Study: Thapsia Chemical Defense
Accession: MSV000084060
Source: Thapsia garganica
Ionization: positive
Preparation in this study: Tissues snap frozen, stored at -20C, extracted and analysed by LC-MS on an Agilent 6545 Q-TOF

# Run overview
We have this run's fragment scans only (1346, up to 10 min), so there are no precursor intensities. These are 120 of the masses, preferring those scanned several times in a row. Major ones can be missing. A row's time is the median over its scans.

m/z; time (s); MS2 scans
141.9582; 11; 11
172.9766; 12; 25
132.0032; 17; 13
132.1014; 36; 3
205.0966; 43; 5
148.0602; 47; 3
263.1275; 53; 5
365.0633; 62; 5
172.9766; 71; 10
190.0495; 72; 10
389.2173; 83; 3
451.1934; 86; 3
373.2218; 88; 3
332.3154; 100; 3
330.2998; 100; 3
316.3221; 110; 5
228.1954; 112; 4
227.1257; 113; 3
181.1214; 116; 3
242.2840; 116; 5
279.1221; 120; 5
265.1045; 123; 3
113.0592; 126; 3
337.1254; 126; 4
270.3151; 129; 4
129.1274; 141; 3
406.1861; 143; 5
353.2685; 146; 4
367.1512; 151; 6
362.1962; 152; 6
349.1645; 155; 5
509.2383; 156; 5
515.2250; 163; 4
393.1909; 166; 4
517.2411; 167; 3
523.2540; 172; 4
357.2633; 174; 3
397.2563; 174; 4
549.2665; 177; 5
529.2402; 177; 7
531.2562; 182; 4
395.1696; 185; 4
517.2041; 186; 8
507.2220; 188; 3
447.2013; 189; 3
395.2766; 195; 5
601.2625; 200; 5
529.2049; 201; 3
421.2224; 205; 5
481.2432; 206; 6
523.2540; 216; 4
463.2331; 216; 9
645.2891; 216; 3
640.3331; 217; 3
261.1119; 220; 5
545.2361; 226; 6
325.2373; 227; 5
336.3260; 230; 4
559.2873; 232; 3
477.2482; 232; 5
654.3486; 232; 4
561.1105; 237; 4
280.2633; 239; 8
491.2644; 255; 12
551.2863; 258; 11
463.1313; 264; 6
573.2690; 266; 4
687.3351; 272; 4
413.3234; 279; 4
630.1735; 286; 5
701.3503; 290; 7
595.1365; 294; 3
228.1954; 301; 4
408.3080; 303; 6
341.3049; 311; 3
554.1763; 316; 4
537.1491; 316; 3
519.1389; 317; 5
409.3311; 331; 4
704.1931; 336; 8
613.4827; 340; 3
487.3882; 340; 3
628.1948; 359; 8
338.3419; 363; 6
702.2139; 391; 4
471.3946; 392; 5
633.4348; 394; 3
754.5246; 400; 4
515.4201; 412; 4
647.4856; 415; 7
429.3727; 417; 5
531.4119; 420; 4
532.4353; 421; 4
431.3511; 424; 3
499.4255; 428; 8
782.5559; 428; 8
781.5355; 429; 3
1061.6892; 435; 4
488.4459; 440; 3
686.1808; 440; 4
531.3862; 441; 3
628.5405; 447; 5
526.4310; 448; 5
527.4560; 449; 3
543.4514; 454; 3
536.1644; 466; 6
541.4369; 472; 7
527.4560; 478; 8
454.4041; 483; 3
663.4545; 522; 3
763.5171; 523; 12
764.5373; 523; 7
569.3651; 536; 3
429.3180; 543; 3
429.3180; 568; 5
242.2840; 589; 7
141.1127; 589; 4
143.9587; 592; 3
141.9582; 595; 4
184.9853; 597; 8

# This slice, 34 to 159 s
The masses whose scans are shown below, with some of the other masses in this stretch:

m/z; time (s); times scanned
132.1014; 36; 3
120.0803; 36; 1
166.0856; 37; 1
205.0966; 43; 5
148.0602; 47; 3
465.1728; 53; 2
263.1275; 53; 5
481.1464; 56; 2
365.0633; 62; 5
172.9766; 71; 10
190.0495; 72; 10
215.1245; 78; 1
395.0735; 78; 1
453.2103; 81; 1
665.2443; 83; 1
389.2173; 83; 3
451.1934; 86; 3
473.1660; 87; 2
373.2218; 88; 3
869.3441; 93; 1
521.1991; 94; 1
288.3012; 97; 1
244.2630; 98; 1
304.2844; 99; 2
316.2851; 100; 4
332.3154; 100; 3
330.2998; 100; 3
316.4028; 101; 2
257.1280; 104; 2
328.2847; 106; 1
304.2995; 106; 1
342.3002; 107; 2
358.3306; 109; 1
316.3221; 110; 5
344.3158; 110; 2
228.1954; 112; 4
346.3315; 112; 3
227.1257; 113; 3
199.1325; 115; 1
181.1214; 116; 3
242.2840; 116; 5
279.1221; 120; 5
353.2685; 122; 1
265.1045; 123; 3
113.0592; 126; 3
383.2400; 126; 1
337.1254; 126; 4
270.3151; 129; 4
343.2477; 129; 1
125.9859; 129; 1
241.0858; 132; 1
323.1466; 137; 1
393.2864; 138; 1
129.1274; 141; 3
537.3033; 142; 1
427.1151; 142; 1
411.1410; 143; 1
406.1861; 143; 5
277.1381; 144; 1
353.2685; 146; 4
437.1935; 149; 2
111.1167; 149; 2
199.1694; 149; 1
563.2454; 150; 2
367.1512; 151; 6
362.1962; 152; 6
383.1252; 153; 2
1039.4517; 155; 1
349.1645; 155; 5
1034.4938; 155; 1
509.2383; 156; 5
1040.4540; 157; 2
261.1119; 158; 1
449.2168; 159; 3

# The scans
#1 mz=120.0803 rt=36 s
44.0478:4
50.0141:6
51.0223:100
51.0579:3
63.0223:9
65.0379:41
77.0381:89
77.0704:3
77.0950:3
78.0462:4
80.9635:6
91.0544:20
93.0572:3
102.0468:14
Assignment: Ion formula C8H10N+; adduct and structure open. Confidence 1.00.

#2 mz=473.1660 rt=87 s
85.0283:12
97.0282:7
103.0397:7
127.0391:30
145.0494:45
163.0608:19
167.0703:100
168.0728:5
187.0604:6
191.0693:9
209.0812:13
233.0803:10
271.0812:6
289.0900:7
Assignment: Likely formula C21H28O12 ([M+H]+, ion C21H29O12+). Confidence 0.93. Class: Saccharolipids.
Chance of each structure for C21H28O12 [M+H]+: 8% COc1cc(C(C)=O)ccc1OC1OC(COC(=O)CC(C)(O)CC(=O)O)C(O)C(O)C1O (in silico); 3% COc1ccc(C(C)=O)c(OC2OC(COC(=O)CC(C)(O)CC(=O)O)C(O)C(O)C2O)c1 (in silico); 89% not listed

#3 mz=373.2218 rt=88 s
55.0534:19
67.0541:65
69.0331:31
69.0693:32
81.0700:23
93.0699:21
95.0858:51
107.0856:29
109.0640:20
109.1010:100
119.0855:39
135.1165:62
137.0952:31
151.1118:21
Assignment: Likely formula C19H32O7 ([M+H]+, ion C19H33O7+). Confidence 0.99. Class: Fatty Acyls.
Chance of each structure for C19H32O7 [M+H]+: 44% CC1=C(CCC(C)OC2OC(CO)C(O)C(O)C2O)C(C)(C)CC(=O)C1; 12% Megastigm-5-en-4-one 9-glucoside, CC1=C(CCC(C)OC2OC(CO)C(O)C(O)C2O)C(C)(C)CCC1=O; 44% not listed

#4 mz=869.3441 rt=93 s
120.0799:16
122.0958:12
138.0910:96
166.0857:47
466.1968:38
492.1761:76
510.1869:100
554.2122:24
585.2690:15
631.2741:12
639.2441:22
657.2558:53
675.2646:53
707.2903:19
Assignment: Peaks explained: 639.2441 C34H39O12+, 554.2122 C28H32N3O9+, 492.1761 C26H26N3O7+, 466.1968 C25H28N3O6+, 166.0857 C9H12NO2+, 138.0910 C8H12NO+. Likely formula C42H52N4O16 ([M+H]+, ion C42H53N4O16+). Confidence 0.91. Class: Tetrapyrroles and derivatives.

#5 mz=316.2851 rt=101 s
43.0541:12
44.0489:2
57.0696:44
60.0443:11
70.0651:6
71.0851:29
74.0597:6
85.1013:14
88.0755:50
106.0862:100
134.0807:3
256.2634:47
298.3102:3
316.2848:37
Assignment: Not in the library, but it fragments like Thr-C14:0 (CCCCCCCCCCCCCC(=O)NC(C(=O)O)C(C)O) offset by -13.9793 = +H2 -O. (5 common, 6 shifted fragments) That gives C18H37NO3 ([M+H]+). The link is tentative.

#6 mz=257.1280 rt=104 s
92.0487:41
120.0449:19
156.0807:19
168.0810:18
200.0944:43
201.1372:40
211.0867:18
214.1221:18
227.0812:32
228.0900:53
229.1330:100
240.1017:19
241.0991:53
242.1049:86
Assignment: Ion formula C15H17N2O2+; adduct and structure open. Confidence 0.99.

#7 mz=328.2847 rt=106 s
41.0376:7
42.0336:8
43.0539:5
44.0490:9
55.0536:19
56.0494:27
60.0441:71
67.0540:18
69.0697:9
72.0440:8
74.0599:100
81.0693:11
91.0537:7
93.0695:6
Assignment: Assigned product ions: 74.0599 C3H8NO+, 60.0441 C2H6NO+. Level 3: related to the [M+H]+ ion of 3-hydroxyhexadecanoyl serine, CCCCCCCCCCCCCC(O)CC(=O)NC(CO)C(=O)O, with -O2 (-31.9898 Da). 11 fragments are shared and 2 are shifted. That gives C19H37NO3 ([M+H]+). The link is tentative.

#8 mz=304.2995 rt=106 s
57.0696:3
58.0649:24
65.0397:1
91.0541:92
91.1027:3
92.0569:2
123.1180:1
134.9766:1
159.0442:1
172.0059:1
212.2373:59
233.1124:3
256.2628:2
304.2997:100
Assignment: Benzododecinium, CCCCCCCCCCCC[N+](C)(C)Cc1ccccc1 or a close isomer (C21H38N, [M]+). Confidence 0.96.

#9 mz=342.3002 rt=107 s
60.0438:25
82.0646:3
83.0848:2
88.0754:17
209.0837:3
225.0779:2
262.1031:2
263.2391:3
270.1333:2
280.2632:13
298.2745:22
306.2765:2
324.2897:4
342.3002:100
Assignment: Ion formula C20H40NO3+; adduct and structure open. Confidence 0.97.

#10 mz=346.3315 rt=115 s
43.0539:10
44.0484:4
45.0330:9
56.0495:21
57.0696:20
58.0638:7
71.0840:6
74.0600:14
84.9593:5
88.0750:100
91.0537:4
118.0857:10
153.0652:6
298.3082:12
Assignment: Fragment formulas: 88.0750 C4H10NO+, 74.0600 C3H8NO+, 57.0696 C4H9+, 56.0495 C3H6N+. Ion formula C20H44NO3+; adduct and structure open. Confidence 0.98.

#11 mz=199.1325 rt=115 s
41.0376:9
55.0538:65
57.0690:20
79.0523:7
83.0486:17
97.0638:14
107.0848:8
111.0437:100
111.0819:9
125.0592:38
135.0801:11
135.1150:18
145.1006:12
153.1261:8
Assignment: Mass differences fit 3 H2O to 145.1006. Ion formula C11H19O3+; adduct and structure open. This scan alone may not settle the call. Confidence 0.98.

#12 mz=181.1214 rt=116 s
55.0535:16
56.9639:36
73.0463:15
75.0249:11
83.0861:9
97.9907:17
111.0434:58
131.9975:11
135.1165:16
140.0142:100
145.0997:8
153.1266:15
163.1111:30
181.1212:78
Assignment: Mass differences fit H2O to 163.1111, CO to 153.1266, CH2O2 to 135.1165. Likely formula C11H16O2 ([M+H]+, ion C11H17O2+).

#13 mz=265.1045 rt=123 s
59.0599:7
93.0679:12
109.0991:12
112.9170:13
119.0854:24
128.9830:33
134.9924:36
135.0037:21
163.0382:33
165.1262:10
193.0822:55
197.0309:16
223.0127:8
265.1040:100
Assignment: Assigned product ions: 193.0822 C9H14NaO3+, 163.0382 C9H7O3+, 119.0854 C9H11+. Ion formula probably C12H18NaO5+. Confidence 0.78.

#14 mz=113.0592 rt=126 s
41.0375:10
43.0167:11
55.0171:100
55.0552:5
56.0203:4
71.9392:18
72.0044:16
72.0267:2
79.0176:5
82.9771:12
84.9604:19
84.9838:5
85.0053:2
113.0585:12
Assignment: Likely formula C6H8O2 ([M+H]+, ion C6H9O2+). This scan alone may not settle the call. Confidence 0.77.

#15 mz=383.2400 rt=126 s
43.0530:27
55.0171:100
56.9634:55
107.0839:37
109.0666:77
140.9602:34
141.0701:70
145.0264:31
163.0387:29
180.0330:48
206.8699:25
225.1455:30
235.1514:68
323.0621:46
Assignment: Ion formula C19H36NaO6+; adduct and structure open. This ion alone may not settle the call.

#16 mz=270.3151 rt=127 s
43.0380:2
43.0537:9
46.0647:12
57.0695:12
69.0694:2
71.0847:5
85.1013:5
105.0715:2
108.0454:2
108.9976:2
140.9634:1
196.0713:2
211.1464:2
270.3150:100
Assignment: Fragment formulas: 85.1013 C6H13+, 71.0847 C5H11+, 69.0694 C5H9+, 57.0695 C4H9+, 46.0647 C2H8N+, 43.0537 C3H7+. Ion formula C18H40N+; adduct and structure open. Confidence 1.00. Class: Organonitrogen compounds.

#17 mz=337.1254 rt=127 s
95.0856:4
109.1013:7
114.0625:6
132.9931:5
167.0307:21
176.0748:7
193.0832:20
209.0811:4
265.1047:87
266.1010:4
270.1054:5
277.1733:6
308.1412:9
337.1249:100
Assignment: Likely formula C15H22O7 ([M+Na]+, ion C15H22NaO7+). Confidence 0.92.

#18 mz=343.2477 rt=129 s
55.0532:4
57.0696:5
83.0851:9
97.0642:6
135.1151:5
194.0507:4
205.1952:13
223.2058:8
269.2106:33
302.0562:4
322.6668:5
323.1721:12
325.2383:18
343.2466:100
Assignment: Assigned product ions: 325.2383 C19H33O4+, 269.2106 C16H29O3+, 205.1952 C15H25+, 83.0851 C6H11+. Ion formula C19H35O5+; adduct and structure open. Confidence 0.92.
Chance of each structure for C19H34O5 [M+H]+: 15% 2-(hydroxymethyl)-1,4-dioxacycloicosane-5,20-dione, O=C1CCCCCCCCCCCCCCC(=O)OC(CO)CO1; 6% 16-(oxiran-2-ylmethoxy)-16-oxohexadecanoic acid, O=C(O)CCCCCCCCCCCCCCC(=O)OCC1CO1; 6% 2,2,14,14-tetramethyl-8-oxopentadecanedioic acid, CC(C)(CCCCCC(=O)CCCCCC(C)(C)C(=O)O)C(=O)O; 4% 9-(oxiran-2-ylmethoxycarbonyl)pentadecanoic acid, CCCCCCC(CCCCCCCC(=O)O)C(=O)OCC1CO1; 69% not listed

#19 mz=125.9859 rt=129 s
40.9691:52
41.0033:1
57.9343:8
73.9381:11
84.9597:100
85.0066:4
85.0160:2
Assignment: Likely inorganic or metal-containing ion. This scan alone may not settle the call. Confidence 0.72.

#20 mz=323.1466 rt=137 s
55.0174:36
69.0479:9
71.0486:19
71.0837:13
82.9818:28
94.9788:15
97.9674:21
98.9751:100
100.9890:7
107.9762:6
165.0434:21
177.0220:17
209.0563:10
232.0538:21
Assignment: Ion formula probably C15H24NaO6+. This scan alone may not settle the call. Some main peaks are unassigned, so the spectrum may be mixed.

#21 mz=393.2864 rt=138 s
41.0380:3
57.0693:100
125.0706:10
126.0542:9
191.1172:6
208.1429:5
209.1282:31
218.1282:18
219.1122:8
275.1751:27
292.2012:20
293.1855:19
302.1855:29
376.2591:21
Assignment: Mass differences fit NH3 to 376.2591. Fragment formulas: 376.2591 C21H34N3O3+, 275.1751 C16H23N2O2+, 209.1282 C11H17N2O2+, 57.0693 C4H9+. Likely CC(C)(C)C(=O)Nc1cc(NC(=O)C(C)(C)C)cc(NC(=O)C(C)(C)C)c1 (C21H33N3O3, [M+NH4]+). Confidence 0.71.
Chance of each structure for C21H33N3O3 [M+NH4]+: 71% CC(C)(C)C(=O)Nc1cc(NC(=O)C(C)(C)C)cc(NC(=O)C(C)(C)C)c1; 4% CC(C)(C)C(=O)Nc1cccc(NC(=O)C(C)(C)C)c1NC(=O)C(C)(C)C; 25% not listed

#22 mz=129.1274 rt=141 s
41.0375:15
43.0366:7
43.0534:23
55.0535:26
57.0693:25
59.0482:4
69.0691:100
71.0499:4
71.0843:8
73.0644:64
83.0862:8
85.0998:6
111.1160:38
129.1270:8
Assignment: Ion formula C8H17O+; adduct and structure open. Confidence 0.99.

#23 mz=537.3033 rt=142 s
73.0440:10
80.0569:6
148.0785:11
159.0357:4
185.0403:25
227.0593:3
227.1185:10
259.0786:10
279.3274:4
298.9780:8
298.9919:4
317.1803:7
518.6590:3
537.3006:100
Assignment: Ion formula probably C27H46NaO9+. This scan alone may not settle the call.

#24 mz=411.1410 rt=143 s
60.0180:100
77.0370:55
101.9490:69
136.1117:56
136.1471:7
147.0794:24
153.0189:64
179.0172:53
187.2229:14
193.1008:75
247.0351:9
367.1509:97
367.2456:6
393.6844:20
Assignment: Mass differences fit CO2 to 367.1509. Fragments: 367.1509 C20H24NaO5+, 193.1008 C15H13+, 153.0189 C7H5O4+. Ion formula probably C21H24NaO7+. Confidence 0.55.

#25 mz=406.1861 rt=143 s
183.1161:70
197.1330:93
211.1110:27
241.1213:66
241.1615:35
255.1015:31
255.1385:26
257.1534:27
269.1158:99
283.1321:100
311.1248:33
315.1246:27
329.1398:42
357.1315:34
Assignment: Probably not a sample metabolite as such: calcium adduct ion, CaC17H34O8+. Confidence 0.86.

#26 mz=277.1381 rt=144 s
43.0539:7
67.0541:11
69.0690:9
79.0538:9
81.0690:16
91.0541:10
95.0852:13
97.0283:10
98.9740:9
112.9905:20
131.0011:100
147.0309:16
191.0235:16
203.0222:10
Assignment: Small ions: 95.0852 C7H11+, 91.0541 C7H7+, 79.0538 C6H7+, 69.0690 C5H9+, 67.0541 C5H7+. Formula: undetermined. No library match.

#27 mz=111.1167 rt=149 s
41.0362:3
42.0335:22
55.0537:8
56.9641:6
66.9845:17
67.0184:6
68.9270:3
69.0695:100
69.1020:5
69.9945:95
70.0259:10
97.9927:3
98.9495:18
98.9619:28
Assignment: Mass differences fit C3H6 to 69.0695. Peaks explained: 69.0695 C5H9+, 55.0537 C4H7+. Ion formula C8H15+; adduct and structure open. Some main peaks are unassigned, so the spectrum may be mixed.

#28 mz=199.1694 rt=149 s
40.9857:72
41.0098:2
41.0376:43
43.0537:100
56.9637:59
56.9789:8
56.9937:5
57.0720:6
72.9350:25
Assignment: Fragments: 43.0537 C3H7+, 41.0376 C3H5+. Likely formula C12H22O2 ([M+H]+, ion C12H23O2+). Some main peaks are unassigned, so the spectrum may be mixed.

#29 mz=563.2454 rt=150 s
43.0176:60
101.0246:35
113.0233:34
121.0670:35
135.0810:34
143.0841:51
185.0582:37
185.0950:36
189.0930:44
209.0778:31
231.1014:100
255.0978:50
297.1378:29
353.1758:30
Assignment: Likely formula C27H40O11 ([M+Na]+, ion C27H40NaO11+). This scan alone may not settle the call. Confidence 0.91.

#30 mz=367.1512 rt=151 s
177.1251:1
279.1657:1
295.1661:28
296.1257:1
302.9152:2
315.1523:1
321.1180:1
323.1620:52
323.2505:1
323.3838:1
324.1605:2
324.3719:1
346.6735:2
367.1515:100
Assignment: Mass differences fit CO2 to 323.1620. Ion formula probably C20H24NaO5+. This scan alone may not settle the call. Confidence 0.86.

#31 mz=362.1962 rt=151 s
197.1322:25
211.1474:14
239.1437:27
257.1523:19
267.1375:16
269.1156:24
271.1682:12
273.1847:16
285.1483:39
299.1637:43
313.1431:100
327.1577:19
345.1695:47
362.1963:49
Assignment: Probably not a sample metabolite as such: calcium adduct ion, CaC16H34O6+. Confidence 0.81.

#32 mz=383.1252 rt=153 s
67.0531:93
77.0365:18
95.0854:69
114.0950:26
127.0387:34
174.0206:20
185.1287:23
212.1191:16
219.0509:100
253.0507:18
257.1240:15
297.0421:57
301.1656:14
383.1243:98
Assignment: Ion formula probably C20H24KO5+. This ion alone may not settle the call.

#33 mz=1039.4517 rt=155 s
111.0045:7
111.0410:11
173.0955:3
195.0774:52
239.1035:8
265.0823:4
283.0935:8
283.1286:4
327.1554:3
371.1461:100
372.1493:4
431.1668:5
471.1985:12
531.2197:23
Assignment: Ion formula probably C52H72NaO20+. Confidence 0.54.
Chance of each structure for C26H36O10 [2M+Na]+: 24% Nortrilobolide, CC=C(C)C(=O)OC1CC2C(=C1C)C1OC(=O)C(C)(O)C1(O)C(OC(=O)CCC)CC2(C)OC(C)=O; 76% not listed

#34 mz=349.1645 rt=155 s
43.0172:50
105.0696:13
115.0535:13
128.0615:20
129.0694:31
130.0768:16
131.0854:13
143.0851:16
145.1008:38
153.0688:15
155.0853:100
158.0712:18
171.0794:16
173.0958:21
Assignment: Ion formula C19H25O6+; adduct and structure open. This scan alone may not settle the call. Confidence 0.93.

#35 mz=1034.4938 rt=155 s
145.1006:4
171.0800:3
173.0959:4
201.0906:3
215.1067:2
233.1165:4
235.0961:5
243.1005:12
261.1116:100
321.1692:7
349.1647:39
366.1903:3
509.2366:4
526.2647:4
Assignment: Tentatively Nortrilobolide, CC=C(C)C(=O)OC1CC2C(=C1C)C1OC(=O)C(C)(O)C1(O)C(OC(=O)CCC)CC2(C)OC(C)=O (C26H36O10, [2M+NH4]+). This ion alone may not settle the call. Confidence 0.57.

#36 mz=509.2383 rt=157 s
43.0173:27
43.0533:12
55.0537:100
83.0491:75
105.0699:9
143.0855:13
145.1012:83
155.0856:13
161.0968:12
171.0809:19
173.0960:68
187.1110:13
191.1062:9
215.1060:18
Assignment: Tentatively Nortrilobolide, CC=C(C)C(=O)OC1CC2C(=C1C)C1OC(=O)C(C)(O)C1(O)C(OC(=O)CCC)CC2(C)OC(C)=O (C26H36O10, [M+H]+). Confidence 0.61.
Chance of each structure for C26H36O10 [M+H]+: 61% Nortrilobolide, CC=C(C)C(=O)OC1CC2C(=C1C)C1OC(=O)C(C)(O)C1(O)C(OC(=O)CCC)CC2(C)OC(C)=O; 39% not listed

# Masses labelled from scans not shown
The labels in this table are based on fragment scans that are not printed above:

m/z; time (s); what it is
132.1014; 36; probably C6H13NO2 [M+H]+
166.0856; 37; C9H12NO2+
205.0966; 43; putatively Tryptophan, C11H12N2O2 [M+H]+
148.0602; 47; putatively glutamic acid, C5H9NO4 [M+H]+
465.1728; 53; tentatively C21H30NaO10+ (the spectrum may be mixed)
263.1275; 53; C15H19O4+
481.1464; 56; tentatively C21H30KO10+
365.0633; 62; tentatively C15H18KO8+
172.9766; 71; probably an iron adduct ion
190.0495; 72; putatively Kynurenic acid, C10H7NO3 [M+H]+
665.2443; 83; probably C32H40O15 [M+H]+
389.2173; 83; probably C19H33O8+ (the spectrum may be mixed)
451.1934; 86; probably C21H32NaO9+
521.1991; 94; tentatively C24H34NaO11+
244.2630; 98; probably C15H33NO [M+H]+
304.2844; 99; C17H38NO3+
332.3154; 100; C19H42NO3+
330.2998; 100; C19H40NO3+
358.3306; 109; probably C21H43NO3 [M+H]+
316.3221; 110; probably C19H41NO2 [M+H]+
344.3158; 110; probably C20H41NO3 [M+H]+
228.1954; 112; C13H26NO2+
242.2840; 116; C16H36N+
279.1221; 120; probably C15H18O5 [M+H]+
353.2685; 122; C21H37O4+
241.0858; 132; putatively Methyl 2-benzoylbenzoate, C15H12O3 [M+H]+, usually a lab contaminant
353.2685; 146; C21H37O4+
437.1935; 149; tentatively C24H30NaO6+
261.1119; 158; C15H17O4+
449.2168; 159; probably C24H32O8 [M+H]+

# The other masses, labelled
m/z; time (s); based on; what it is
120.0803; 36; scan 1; C8H10N+
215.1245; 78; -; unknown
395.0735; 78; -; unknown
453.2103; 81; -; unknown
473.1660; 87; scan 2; probably C21H28O12 [M+H]+
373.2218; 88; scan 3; probably C19H32O7 [M+H]+
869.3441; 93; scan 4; probably C42H52N4O16 [M+H]+
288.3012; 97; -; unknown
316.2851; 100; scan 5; probably C18H37NO3 [M+H]+
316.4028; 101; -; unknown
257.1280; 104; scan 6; C15H17N2O2+
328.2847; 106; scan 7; probably C19H37NO3 [M+H]+
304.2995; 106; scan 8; Benzododecinium or an isomer, C21H38N [M]+, usually a lab contaminant
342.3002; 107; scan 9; C20H40NO3+
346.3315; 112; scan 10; C20H44NO3+
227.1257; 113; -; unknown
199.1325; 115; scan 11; probably C11H19O3+
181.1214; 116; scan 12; probably C11H16O2 [M+H]+
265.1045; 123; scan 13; tentatively C12H18NaO5+
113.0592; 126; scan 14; probably C6H8O2 [M+H]+
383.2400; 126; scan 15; probably C19H36NaO6+
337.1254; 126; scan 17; probably C15H22O7 [M+Na]+
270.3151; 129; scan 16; C18H40N+
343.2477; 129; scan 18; C19H35O5+
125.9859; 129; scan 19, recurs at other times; probably an inorganic or metal-containing ion (perhaps background, or a peak's tail)
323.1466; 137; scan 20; tentatively C15H24NaO6+ (the spectrum may be mixed)
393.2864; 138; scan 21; likely CC(C)(C)C(=O)Nc1cc(NC(=O)C(C)(C)C)cc(NC(=O)C(C)(C)C)c1, C21H33N3O3 [M+NH4]+, usually a lab contaminant
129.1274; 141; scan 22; C8H17O+
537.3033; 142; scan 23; tentatively C27H46NaO9+
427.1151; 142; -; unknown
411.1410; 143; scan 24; tentatively C21H24NaO7+
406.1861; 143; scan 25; probably a calcium adduct ion
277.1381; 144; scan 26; unknown
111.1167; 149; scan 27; probably C8H15+ (the spectrum may be mixed)
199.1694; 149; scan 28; probably C12H22O2 [M+H]+ (the spectrum may be mixed)
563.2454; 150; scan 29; probably C27H40O11 [M+Na]+
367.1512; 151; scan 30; tentatively C20H24NaO5+
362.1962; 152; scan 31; probably a calcium adduct ion
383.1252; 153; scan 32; tentatively C20H24KO5+
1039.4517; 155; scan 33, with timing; probably [2M+Na]+ of the molecule that gives 509.2383 (tentatively Nortrilobolide)
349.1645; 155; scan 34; probably C19H25O6+
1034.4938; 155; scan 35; tentatively Nortrilobolide, C26H36O10 [2M+NH4]+
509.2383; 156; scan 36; tentatively Nortrilobolide, C26H36O10 [M+H]+
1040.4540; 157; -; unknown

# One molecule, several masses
- At 156 s, 2 masses probably come from one molecule, tentatively Nortrilobolide (C26H36O10): 509.2383 [M+H]+ and 1039.4517 [2M+Na]+.